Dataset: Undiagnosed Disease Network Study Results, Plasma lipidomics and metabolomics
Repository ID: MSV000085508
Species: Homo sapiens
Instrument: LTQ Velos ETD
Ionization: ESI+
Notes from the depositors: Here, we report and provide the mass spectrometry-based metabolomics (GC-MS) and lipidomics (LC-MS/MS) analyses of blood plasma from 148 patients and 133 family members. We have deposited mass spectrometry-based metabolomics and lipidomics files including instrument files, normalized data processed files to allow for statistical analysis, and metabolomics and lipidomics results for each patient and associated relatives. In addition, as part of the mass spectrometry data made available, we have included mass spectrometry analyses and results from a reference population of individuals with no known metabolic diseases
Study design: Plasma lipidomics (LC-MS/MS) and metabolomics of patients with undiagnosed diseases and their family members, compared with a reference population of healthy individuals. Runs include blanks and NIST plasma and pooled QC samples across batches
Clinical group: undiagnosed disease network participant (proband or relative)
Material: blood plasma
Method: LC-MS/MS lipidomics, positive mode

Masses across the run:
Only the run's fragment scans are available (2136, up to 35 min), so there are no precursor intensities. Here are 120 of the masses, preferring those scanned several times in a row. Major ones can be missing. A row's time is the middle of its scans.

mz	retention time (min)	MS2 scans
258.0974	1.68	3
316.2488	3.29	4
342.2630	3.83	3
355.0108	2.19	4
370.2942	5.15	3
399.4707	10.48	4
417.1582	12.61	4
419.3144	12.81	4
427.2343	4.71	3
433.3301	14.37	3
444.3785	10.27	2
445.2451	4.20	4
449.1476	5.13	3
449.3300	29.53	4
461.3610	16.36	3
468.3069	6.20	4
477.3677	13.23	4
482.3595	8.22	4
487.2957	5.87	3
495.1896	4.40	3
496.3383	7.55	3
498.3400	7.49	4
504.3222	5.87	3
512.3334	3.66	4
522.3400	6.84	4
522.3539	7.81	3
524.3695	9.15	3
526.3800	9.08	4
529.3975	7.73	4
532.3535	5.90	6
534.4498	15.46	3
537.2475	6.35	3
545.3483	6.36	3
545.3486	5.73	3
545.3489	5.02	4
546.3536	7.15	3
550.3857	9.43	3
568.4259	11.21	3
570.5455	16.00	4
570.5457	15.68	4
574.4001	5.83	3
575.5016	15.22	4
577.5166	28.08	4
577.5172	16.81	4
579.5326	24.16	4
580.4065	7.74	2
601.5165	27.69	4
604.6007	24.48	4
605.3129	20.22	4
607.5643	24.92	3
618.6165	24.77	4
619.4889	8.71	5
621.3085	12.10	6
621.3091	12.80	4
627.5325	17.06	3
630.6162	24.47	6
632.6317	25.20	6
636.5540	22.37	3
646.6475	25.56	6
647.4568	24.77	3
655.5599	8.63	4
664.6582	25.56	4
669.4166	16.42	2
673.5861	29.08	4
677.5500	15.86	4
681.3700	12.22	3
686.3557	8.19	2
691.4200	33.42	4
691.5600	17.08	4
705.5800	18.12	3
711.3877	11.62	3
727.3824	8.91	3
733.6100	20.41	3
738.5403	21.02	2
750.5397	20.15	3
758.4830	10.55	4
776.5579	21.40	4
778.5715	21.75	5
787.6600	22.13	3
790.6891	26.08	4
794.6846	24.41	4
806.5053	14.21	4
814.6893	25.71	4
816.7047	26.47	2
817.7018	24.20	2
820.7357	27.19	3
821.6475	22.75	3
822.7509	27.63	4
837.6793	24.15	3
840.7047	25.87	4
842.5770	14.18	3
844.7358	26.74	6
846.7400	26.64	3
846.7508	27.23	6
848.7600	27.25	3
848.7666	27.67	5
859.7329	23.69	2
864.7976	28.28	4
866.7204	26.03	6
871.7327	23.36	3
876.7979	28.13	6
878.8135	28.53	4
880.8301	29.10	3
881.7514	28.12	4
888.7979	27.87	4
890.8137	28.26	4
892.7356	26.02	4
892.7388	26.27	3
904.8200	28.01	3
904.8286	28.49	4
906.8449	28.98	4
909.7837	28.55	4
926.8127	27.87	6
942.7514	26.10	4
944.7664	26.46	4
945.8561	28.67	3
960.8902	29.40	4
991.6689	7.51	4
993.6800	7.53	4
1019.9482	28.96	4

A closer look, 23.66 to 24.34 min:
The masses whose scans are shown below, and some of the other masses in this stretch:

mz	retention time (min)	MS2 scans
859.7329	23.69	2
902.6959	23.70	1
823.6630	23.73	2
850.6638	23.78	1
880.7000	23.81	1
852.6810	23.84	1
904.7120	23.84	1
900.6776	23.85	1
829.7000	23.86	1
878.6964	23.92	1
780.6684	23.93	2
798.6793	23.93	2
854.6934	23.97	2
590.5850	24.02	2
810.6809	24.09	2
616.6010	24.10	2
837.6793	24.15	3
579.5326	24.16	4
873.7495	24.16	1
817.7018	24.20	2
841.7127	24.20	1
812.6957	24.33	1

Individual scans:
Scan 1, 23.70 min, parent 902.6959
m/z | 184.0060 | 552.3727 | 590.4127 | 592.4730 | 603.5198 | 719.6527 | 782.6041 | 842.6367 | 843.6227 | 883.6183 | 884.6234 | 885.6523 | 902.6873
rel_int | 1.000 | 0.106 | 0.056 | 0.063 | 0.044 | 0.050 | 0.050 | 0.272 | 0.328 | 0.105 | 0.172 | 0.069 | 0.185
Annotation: A weak lead: PC O-46:7, C54H96NO7P, [M+H]+. A better scan would help confirm this. Confidence 0.68.
Fragment ions: m/z 592.4730 C39H62NO3+ | m/z 782.6041 C45H85NO7P+ | m/z 842.6367 C51H89NO6P+ loss of C3H8O | m/z 843.6227 C51H88O7P+ loss of C3H9N | m/z 902.6873 C54H97NO7P+ precursor

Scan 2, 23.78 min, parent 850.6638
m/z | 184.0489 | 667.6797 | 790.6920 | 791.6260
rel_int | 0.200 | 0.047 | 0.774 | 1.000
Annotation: Tentative composition C50H93NO7P+. A better scan would help confirm this. Confidence 0.72.
Fragment ions: m/z 791.6260 C48H88O6P+ loss of C2H5NO

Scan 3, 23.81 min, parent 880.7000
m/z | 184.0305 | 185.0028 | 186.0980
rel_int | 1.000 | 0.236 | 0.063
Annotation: A weak lead: PC 44:3, C52H98NO8P, [M+H-H2O]+. The selected precursor is its M+2 isotope peak. Confidence 0.52.

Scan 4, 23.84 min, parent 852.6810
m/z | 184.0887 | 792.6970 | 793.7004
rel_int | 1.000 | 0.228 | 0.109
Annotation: Likely the lipid PC O-42:4 (C50H94NO7P, [M+H]+). A better scan would help confirm this. Confidence 0.75.

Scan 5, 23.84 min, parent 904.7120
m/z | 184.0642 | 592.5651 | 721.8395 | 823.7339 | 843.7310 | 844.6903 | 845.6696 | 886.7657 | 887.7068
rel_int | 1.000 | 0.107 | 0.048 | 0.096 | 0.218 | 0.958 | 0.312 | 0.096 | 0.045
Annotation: A weak lead: PC O-46:6, C54H98NO7P, [M+H]+. A better scan would help confirm this. Confidence 0.68.
Fragment ions: m/z 592.5651 C38H74NO3+ | m/z 844.6903 C52H95NO5P+ loss of C2H4O2

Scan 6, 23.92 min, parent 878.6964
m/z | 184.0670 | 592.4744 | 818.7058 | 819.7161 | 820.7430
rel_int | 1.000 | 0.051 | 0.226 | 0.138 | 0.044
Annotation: Tentative composition C52H97NO7P+. Some main peaks are unassigned, so the spectrum may be mixed.

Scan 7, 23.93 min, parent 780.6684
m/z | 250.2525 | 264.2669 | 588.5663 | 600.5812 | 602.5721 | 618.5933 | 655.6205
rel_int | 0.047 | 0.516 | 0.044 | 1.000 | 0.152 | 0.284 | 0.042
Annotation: Likely the lipid HexCer 41:1;O2 (C47H91NO8, [M+H-H2O]+). Confidence 0.75.
Fragment ions: m/z 250.2525 C17H32N+ | m/z 264.2669 C18H34N+ | m/z 600.5812 C41H76O2+• | m/z 602.5721 C36H76NO5+ | m/z 655.6205 C41H83O5+

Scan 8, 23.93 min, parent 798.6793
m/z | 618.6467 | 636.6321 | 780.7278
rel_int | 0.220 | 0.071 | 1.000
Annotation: Composition C47H92NO8+; not identified further. A better scan would help confirm this. Some main peaks are unassigned, so the spectrum may be mixed.

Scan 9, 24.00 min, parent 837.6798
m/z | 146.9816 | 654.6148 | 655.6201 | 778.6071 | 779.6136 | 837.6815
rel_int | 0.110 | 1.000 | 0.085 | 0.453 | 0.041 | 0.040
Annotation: Likely the lipid SM 42:1;O2 (C47H95N2O6P, [M+Na]+). Confidence 0.82.
Fragment ions: m/z 146.9816 C2H5NaO4P+ | m/z 778.6071 C44H86NNaO6P+ loss of C3H9N | m/z 837.6815 C47H95N2NaO6P+ precursor

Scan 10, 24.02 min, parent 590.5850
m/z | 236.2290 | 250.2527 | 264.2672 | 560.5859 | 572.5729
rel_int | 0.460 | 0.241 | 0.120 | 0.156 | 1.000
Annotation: Tentative composition C39H76NO2+. Confidence 0.85.
Fragment ions: m/z 250.2527 C17H32N+ | m/z 264.2672 C18H34N+ | m/z 572.5729 C39H74NO+ loss of H2O

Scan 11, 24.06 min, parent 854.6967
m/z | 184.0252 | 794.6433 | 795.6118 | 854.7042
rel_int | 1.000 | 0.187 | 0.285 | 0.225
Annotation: Tentative composition C50H97NO7P+. A better scan would help confirm this.

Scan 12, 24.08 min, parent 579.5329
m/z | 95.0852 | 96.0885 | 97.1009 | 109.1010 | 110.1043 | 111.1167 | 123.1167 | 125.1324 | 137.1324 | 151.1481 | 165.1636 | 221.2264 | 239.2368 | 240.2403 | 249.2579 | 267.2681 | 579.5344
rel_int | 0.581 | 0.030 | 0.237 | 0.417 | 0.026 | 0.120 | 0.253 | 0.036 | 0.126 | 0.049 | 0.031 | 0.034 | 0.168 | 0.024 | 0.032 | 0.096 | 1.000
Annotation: Tentative composition C37H71O4+.
Fragment ions: m/z 95.0852 C7H11+ | m/z 97.1009 C7H13+ | m/z 109.1010 C8H13+ | m/z 111.1167 C8H15+ | m/z 123.1167 C9H15+ | m/z 125.1324 C9H17+ | m/z 137.1324 C10H17+ | m/z 151.1481 C11H19+ | m/z 165.1636 C12H21+ | m/z 221.2264 C16H29+ | m/z 239.2368 C16H31O+ | m/z 249.2579 C18H33+ | m/z 267.2681 C18H35O+ | m/z 579.5344 C37H71O4+ precursor

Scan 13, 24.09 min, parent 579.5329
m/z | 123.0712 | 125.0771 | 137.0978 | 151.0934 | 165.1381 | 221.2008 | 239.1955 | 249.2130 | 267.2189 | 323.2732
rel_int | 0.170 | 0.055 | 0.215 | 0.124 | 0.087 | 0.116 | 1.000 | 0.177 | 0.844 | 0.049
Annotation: Composition C37H71O4+; not identified further. A better scan would help confirm this.

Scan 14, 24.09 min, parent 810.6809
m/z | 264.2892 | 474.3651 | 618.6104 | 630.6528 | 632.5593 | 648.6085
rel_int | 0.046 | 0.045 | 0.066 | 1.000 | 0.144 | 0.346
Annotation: Ion C48H92NO8+, likely [M+H]+ of C48H91NO8; structure open. A better scan would help confirm this. Confidence 0.93.
Fragment ions: m/z 630.6528 C43H84NO+ | m/z 632.5593 C40H74NO4+ | m/z 648.6085 C45H78NO+

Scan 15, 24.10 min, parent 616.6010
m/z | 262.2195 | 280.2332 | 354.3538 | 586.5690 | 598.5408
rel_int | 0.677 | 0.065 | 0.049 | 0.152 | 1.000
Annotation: Composition C41H78NO2+; not identified further. A better scan would help confirm this. Some main peaks are unassigned, so the spectrum may be mixed.

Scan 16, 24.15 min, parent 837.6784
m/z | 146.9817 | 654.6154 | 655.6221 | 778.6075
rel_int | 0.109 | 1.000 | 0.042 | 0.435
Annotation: Likely the lipid SM 42:1;O2 (C47H95N2O6P, [M+Na]+). Confidence 0.83.
Fragment ions: m/z 146.9817 C2H5NaO4P+ | m/z 778.6075 C44H86NNaO6P+ loss of C3H9N

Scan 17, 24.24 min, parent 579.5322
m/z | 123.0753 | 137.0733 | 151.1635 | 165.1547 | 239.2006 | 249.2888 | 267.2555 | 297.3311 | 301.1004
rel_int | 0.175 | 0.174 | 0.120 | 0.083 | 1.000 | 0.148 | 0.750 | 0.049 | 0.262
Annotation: Composition C37H71O4+; not identified further. A better scan would help confirm this.

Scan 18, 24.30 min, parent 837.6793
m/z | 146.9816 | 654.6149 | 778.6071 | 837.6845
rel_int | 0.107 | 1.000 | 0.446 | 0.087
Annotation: Likely the lipid SM 42:1;O2 (C47H95N2O6P, [M+Na]+). Confidence 0.83.
Fragment ions: m/z 146.9816 C2H5NaO4P+ | m/z 778.6071 C44H86NNaO6P+ loss of C3H9N | m/z 837.6845 C47H95N2NaO6P+ precursor

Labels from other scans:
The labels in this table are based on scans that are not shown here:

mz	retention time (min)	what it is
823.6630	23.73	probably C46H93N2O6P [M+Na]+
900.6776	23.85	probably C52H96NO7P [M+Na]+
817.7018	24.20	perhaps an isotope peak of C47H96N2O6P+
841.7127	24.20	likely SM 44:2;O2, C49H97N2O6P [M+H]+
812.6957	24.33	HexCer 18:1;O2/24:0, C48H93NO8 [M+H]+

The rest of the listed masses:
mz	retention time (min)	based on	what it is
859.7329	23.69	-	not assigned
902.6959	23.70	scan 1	tentatively PC O-46:7, C54H96NO7P [M+H]+
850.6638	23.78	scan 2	tentatively C50H93NO7P+
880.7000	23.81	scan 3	perhaps an isotope peak of C52H97NO7P+
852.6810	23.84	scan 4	likely PC O-42:4, C50H94NO7P [M+H]+
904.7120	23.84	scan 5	tentatively PC O-46:6, C54H98NO7P [M+H]+
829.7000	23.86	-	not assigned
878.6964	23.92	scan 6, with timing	probably [M+H]+ of the molecule that gives 900.6776 (C52H96NO7P)
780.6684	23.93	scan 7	likely HexCer 41:1;O2, C47H91NO8 [M+H-H2O]+
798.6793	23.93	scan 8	probably C47H92NO8+ (the spectrum may be mixed)
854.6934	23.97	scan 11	tentatively C50H97NO7P+
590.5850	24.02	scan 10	tentatively C39H76NO2+
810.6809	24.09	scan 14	probably C48H91NO8 [M+H]+
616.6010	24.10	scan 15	probably C41H78NO2+ (the spectrum may be mixed)
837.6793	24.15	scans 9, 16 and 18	likely SM 42:1;O2, C47H95N2O6P [M+Na]+
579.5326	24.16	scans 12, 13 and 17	tentatively C37H71O4+
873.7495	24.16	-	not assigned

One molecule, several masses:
- At 23.85 min, 2 masses probably come from one molecule, C52H96NO7P: 900.6776 [M+Na]+ and 878.6964 [M+H]+.